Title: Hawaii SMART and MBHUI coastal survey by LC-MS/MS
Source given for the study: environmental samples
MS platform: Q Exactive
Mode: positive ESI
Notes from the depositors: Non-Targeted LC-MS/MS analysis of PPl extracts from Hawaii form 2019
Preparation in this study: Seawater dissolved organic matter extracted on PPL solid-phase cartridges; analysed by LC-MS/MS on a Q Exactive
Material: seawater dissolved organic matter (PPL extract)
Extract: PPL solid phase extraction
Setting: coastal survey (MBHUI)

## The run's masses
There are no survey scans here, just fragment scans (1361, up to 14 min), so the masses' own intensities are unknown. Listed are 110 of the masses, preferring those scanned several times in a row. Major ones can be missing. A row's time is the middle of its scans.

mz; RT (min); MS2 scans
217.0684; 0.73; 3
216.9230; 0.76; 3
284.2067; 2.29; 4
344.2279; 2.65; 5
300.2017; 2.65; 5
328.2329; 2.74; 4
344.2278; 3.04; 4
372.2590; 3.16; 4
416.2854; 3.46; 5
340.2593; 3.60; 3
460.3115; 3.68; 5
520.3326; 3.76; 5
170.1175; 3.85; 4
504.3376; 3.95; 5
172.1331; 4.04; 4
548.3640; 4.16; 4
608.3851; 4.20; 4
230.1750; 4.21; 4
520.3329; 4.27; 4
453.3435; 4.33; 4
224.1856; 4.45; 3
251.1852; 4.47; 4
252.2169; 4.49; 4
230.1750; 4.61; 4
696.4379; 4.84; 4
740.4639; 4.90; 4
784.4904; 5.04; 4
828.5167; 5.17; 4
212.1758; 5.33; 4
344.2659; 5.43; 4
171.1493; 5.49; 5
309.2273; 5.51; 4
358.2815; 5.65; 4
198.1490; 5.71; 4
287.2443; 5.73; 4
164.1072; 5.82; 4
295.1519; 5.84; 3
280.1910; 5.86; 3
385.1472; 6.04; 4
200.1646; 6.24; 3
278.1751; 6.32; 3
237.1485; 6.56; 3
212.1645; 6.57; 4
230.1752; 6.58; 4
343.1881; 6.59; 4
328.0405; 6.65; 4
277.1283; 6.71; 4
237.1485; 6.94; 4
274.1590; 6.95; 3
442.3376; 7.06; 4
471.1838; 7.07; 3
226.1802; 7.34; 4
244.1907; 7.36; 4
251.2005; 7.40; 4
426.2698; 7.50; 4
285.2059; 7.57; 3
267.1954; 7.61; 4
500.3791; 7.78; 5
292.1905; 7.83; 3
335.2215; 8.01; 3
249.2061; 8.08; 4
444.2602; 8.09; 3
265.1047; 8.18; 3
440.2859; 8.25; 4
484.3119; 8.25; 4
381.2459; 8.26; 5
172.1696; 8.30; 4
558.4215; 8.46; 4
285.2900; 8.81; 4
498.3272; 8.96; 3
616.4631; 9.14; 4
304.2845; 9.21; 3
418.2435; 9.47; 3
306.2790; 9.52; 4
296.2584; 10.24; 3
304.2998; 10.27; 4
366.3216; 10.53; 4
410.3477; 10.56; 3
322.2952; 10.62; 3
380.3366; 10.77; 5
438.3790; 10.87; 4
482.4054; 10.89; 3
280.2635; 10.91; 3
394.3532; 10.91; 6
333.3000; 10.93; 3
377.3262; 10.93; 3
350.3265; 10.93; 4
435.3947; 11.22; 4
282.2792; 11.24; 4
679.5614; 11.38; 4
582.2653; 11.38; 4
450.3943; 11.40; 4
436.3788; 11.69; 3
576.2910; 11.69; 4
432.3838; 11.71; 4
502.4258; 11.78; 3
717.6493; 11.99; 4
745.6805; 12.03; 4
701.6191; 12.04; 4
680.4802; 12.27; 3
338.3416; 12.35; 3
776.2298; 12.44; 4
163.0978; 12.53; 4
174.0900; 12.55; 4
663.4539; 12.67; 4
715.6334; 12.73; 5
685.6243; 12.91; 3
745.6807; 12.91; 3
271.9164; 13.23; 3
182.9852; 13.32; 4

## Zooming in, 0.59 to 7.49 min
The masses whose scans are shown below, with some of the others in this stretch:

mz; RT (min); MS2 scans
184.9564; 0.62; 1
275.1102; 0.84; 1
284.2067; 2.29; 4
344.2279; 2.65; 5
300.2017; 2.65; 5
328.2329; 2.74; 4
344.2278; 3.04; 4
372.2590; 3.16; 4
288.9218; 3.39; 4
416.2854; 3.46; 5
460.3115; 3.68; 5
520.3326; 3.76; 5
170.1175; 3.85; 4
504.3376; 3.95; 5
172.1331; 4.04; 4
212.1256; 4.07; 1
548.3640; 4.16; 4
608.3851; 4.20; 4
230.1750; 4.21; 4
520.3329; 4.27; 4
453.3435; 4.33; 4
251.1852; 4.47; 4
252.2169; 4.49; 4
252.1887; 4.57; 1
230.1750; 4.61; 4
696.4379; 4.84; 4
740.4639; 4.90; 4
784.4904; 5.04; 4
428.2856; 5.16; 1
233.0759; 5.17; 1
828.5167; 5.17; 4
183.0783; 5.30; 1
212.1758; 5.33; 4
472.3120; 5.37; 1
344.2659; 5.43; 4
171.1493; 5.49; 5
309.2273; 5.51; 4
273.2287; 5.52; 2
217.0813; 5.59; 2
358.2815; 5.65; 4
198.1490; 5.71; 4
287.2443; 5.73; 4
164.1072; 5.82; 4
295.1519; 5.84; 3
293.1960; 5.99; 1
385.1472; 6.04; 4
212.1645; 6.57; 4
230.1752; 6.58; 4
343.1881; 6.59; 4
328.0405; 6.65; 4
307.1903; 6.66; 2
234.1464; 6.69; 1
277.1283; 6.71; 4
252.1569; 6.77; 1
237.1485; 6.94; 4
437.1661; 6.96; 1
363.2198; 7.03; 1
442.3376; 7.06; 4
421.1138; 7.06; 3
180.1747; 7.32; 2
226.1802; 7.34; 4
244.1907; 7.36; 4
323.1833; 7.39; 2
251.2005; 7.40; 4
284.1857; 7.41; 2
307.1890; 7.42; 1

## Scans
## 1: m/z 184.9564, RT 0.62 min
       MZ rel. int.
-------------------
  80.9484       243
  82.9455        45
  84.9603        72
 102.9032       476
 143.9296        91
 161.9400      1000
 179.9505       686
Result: Likely inorganic or metal-containing ion. Estimated probability 0.80.

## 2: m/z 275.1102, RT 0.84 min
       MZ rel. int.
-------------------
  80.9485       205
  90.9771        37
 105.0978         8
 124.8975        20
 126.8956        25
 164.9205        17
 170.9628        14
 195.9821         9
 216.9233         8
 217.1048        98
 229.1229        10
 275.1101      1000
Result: Likely inorganic or metal-containing ion. Estimated probability 0.80.

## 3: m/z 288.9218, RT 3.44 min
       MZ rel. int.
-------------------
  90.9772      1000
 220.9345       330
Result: Likely inorganic or metal-containing ion. A better scan would help confirm this. Estimated probability 0.78.

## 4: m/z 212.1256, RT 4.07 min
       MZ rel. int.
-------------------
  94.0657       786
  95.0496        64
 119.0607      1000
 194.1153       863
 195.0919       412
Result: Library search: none. No formula scored well. Neutral losses: H2O to 194.1153.

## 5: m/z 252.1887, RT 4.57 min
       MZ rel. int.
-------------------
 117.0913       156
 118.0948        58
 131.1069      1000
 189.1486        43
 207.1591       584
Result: Tentative composition C12H27O5+. What was isolated is the M+1 isotope of that ion. Estimated probability 0.64.

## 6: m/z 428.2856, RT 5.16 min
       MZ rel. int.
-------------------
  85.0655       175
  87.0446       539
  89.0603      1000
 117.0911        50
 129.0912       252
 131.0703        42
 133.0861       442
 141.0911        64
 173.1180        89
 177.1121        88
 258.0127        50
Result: [M+NH4]+ of C19H38O9; best candidate, uncertain: C=CCOCCOCCOCCOCCOCCOCCOCCOCCO. Estimated probability 0.62. Likely class: Organooxygen compounds.
Ranked candidates for C19H38O9 [M+NH4]+:
- C=CCOCCOCCOCCOCCOCCOCCOCCOCCO (0.62)
- C=C(C)OCCOCCOCCOCCOCCOCCOCCOCCO (0.05)
- something else (0.33)

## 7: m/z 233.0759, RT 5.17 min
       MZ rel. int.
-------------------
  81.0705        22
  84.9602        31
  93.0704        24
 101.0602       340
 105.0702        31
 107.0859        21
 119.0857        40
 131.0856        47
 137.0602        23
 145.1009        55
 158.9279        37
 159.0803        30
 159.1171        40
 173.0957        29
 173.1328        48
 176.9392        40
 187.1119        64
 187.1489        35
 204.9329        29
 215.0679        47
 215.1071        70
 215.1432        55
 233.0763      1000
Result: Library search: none. No formula scored well. Low-mass fragments fit 131.0856 C10H11+, 119.0857 C9H11+, 105.0702 C8H9+, 101.0602 C5H9O2+, 93.0704 C7H9+.

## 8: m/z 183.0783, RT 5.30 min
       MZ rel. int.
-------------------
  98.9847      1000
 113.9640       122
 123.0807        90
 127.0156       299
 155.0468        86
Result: Likely Triethyl phosphate, CCOP(=O)(OCC)OCC (C6H15O4P, [M+H]+). Estimated probability 0.89. Likely class: Organic phosphoric acids and derivatives. A better scan would help confirm this.
Ranked candidates for C6H15O4P [M+H]+:
- Triethyl phosphate, CCOP(=O)(OCC)OCC (0.89)
- something else (0.11)

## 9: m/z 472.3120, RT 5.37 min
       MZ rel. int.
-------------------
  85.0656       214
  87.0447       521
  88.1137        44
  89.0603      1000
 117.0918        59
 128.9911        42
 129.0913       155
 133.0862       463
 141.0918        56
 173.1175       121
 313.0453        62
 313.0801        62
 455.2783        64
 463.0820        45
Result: [M+NH4]+ of C21H42O10; best candidate, uncertain: C=CCOCCOCCOCCOCCOCCOCCOCCOCCOCCO. Estimated probability 0.61. Likely class: Organooxygen compounds.
Ranked candidates for C21H42O10 [M+NH4]+:
- C=CCOCCOCCOCCOCCOCCOCCOCCOCCOCCO (0.61)
- something else (0.39)

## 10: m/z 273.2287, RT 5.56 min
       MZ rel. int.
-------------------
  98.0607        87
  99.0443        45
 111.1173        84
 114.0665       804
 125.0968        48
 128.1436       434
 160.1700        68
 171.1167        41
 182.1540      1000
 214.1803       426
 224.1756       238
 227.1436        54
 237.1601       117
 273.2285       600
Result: C13H29N4O2+; most likely C13H28N4O2 as [M+H]+. No structure assigned. Estimated probability 0.78.

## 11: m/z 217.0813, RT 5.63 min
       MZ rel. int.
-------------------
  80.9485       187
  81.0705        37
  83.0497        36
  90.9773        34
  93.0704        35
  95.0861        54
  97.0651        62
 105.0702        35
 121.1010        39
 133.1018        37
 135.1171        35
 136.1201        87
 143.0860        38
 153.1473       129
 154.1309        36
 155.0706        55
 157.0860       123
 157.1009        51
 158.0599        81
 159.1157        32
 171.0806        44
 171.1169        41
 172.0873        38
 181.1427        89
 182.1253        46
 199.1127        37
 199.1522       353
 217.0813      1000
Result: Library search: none. No formula scored well. Low-mass fragments fit 143.0860 C11H11+, 105.0702 C8H9+, 83.0497 C5H7O+.

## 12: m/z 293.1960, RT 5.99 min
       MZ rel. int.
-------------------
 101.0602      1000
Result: C14H29O6+; most likely C14H28O6 as [M+H]+. No structure assigned. Estimated probability 0.85.

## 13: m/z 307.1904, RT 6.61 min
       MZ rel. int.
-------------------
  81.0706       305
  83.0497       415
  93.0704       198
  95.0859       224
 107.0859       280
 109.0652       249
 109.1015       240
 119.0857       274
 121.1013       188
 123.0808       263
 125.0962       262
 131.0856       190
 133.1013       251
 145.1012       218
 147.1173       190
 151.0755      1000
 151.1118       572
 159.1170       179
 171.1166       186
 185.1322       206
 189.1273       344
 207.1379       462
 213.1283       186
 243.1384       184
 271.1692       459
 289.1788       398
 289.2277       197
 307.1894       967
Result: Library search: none. No formula scored well. Neutral losses: 2 H2O to 271.1692. Low-mass fragments fit 151.1118 C10H15O+, 119.0857 C9H11+, 107.0859 C8H11+, 83.0497 C5H7O+, 81.0706 C6H9+.

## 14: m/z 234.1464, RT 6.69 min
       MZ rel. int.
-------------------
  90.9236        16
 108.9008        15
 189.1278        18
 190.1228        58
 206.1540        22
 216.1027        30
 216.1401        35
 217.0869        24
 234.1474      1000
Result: Ion formula C12H21NNaO2+; adduct and structure open. This ion alone may not settle the call.

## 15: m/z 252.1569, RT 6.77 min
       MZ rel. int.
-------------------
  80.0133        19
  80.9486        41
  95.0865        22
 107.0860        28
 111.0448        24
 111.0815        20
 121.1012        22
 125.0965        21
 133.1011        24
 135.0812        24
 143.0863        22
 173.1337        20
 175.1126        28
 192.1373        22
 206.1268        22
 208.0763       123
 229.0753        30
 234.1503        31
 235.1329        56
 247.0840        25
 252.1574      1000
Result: Ion formula C12H23NNaO3+; adduct and structure open. This ion alone may not settle the call.

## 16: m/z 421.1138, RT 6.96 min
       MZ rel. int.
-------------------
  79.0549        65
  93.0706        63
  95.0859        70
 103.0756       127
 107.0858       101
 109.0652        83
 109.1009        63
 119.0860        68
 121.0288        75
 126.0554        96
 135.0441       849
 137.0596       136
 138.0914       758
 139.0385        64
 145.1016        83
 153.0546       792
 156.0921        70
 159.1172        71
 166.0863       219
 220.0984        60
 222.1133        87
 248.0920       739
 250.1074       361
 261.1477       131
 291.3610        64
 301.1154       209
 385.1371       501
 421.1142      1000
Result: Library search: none. No formula scored well. Low-mass fragments fit 145.1016 C11H13+, 138.0914 C8H12NO+, 126.0554 C6H8NO2+, 107.0858 C8H11+, 103.0756 C5H11O2+.

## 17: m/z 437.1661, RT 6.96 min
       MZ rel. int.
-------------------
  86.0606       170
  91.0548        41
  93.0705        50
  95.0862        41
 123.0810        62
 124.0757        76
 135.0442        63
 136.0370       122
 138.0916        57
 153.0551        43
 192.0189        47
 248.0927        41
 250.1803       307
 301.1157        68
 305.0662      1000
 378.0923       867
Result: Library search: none. No formula scored well. Low-mass fragments fit 138.0916 C8H12NO+, 124.0757 C7H10NO+, 123.0810 C8H11O+, 86.0606 C4H8NO+.

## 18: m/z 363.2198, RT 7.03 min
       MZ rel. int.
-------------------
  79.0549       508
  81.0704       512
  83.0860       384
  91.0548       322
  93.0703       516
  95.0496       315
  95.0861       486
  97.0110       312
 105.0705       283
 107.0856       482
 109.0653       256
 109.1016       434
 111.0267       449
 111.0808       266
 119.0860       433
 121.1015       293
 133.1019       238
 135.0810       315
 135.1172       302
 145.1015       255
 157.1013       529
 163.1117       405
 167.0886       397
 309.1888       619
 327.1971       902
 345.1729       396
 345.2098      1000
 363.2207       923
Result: Tentative composition C18H35O5S+. This spectrum alone may not be enough to confirm it. Estimated probability 0.60.

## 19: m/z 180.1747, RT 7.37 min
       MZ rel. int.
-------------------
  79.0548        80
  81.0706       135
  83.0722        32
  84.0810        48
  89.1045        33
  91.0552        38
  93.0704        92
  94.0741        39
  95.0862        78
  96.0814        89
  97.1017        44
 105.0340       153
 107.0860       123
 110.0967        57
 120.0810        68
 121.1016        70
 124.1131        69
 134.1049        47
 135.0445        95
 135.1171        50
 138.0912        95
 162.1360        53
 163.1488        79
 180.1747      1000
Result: Ion formula C12H22N+; adduct and structure open. Possibly formed in the source. Estimated probability 1.00.

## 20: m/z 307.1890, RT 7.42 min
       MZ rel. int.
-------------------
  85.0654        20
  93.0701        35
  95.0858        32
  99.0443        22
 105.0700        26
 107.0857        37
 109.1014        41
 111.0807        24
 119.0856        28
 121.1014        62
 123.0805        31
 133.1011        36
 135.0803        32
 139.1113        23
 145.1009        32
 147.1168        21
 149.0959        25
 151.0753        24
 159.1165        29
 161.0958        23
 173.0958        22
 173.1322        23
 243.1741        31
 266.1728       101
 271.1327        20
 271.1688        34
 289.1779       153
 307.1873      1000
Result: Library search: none. No formula scored well. Neutral losses: 2 H2O to 271.1688, CH2O2 + H2O to 243.1741. Low-mass fragments fit 121.1014 C9H13+, 109.1014 C8H13+, 107.0857 C8H11+, 95.0858 C7H11+, 93.0701 C7H9+.

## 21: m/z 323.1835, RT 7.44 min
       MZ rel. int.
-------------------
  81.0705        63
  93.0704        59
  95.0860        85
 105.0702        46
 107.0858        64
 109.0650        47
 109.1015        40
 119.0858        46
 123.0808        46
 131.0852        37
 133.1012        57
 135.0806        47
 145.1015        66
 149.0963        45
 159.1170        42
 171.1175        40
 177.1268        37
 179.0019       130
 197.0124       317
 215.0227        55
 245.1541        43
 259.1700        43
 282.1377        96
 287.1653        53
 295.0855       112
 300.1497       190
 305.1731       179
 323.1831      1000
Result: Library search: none. No formula scored well. Neutral losses: H2O to 305.1731, C6H10O4 to 177.1268. Low-mass fragments fit 145.1015 C11H13+, 107.0858 C8H11+, 95.0860 C7H11+, 93.0704 C7H9+, 81.0705 C6H9+.

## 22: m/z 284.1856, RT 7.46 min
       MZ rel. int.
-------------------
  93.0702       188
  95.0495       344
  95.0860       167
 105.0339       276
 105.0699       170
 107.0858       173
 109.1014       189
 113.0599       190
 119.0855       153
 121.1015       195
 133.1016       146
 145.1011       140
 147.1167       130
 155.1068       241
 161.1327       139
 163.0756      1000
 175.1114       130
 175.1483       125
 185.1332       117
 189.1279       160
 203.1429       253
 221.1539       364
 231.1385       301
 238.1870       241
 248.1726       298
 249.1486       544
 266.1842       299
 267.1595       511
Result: C15H26NO4+; most likely C15H22O4 as [M+NH4]+. No structure assigned. Estimated probability 0.94.

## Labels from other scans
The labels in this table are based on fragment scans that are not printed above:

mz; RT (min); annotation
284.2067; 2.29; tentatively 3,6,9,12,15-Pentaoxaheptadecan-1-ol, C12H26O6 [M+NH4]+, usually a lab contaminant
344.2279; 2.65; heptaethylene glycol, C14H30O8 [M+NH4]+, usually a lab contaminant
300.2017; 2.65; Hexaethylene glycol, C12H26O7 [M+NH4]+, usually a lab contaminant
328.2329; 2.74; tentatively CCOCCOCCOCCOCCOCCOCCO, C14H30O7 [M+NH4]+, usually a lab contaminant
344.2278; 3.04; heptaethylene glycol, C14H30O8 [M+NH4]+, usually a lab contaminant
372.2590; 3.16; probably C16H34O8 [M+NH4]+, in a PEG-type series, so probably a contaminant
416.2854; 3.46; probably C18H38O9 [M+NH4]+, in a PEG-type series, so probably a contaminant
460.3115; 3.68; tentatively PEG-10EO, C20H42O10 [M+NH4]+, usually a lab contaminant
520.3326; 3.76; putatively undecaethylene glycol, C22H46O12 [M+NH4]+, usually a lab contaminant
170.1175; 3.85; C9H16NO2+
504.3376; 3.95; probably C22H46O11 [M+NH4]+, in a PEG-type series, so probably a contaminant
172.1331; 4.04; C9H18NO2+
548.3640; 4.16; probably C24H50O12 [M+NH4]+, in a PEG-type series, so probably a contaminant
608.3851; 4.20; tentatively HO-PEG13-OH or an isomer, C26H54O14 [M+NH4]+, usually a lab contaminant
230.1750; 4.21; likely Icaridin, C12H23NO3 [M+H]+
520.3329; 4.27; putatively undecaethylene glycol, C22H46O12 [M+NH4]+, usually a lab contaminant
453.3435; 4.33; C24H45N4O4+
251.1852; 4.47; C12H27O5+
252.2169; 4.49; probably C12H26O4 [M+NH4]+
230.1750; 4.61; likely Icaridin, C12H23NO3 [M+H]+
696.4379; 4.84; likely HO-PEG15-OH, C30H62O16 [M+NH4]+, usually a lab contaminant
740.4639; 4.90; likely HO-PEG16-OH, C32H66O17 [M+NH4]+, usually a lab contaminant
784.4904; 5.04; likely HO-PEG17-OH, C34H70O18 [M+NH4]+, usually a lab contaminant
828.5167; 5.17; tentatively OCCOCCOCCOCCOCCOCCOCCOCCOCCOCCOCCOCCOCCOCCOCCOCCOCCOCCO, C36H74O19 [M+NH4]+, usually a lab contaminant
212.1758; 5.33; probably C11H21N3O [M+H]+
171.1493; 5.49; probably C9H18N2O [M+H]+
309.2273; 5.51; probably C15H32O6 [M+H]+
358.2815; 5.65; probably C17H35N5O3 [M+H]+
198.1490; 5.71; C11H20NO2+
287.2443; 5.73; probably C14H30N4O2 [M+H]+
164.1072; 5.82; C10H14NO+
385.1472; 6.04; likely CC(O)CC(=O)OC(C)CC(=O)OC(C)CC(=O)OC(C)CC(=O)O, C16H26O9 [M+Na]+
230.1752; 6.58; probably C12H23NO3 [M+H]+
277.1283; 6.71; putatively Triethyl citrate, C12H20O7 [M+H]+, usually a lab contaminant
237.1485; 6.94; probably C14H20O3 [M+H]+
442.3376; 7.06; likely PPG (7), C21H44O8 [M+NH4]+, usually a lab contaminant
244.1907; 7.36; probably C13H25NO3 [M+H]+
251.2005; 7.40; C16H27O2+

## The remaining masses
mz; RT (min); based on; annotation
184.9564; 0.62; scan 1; probably an inorganic or metal-containing ion
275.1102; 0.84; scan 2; probably an inorganic or metal-containing ion
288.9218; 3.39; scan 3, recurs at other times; probably an inorganic or metal-containing ion (perhaps background, or a peak's tail)
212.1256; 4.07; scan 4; unassigned
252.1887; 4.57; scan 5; perhaps an isotope peak of C12H27O5+
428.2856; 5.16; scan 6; tentatively C=CCOCCOCCOCCOCCOCCOCCOCCOCCO, C19H38O9 [M+NH4]+, usually a lab contaminant
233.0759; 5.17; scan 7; unassigned
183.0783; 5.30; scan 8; likely Triethyl phosphate, C6H15O4P [M+H]+, usually a lab contaminant
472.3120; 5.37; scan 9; tentatively C=CCOCCOCCOCCOCCOCCOCCOCCOCCOCCO, C21H42O10 [M+NH4]+, usually a lab contaminant
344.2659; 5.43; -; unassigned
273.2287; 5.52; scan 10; probably C13H28N4O2 [M+H]+
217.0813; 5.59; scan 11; unassigned
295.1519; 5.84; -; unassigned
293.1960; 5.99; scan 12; probably C14H28O6 [M+H]+
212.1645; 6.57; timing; probably [M+H-H2O]+ of the molecule that gives 230.1752 (C12H23NO3)
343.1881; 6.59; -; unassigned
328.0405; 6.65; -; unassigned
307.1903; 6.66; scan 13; unassigned
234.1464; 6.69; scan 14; probably C12H21NNaO2+
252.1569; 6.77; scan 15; probably C12H23NNaO3+
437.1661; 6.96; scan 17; unassigned
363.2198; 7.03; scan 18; tentatively C18H35O5S+
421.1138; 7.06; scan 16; unassigned
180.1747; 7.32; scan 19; C12H22N+
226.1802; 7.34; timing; probably [M+H-H2O]+ of the molecule that gives 244.1907 (C13H25NO3)
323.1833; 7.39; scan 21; unassigned
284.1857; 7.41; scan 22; probably C15H22O4 [M+NH4]+
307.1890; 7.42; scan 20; unassigned

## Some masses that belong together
- At 6.58 min, 2 masses probably come from one molecule, C12H23NO3: 230.1752 [M+H]+ and 212.1645 [M+H-H2O]+.
- At 7.36 min, 2 masses probably come from one molecule, C13H25NO3: 244.1907 [M+H]+ and 226.1802 [M+H-H2O]+.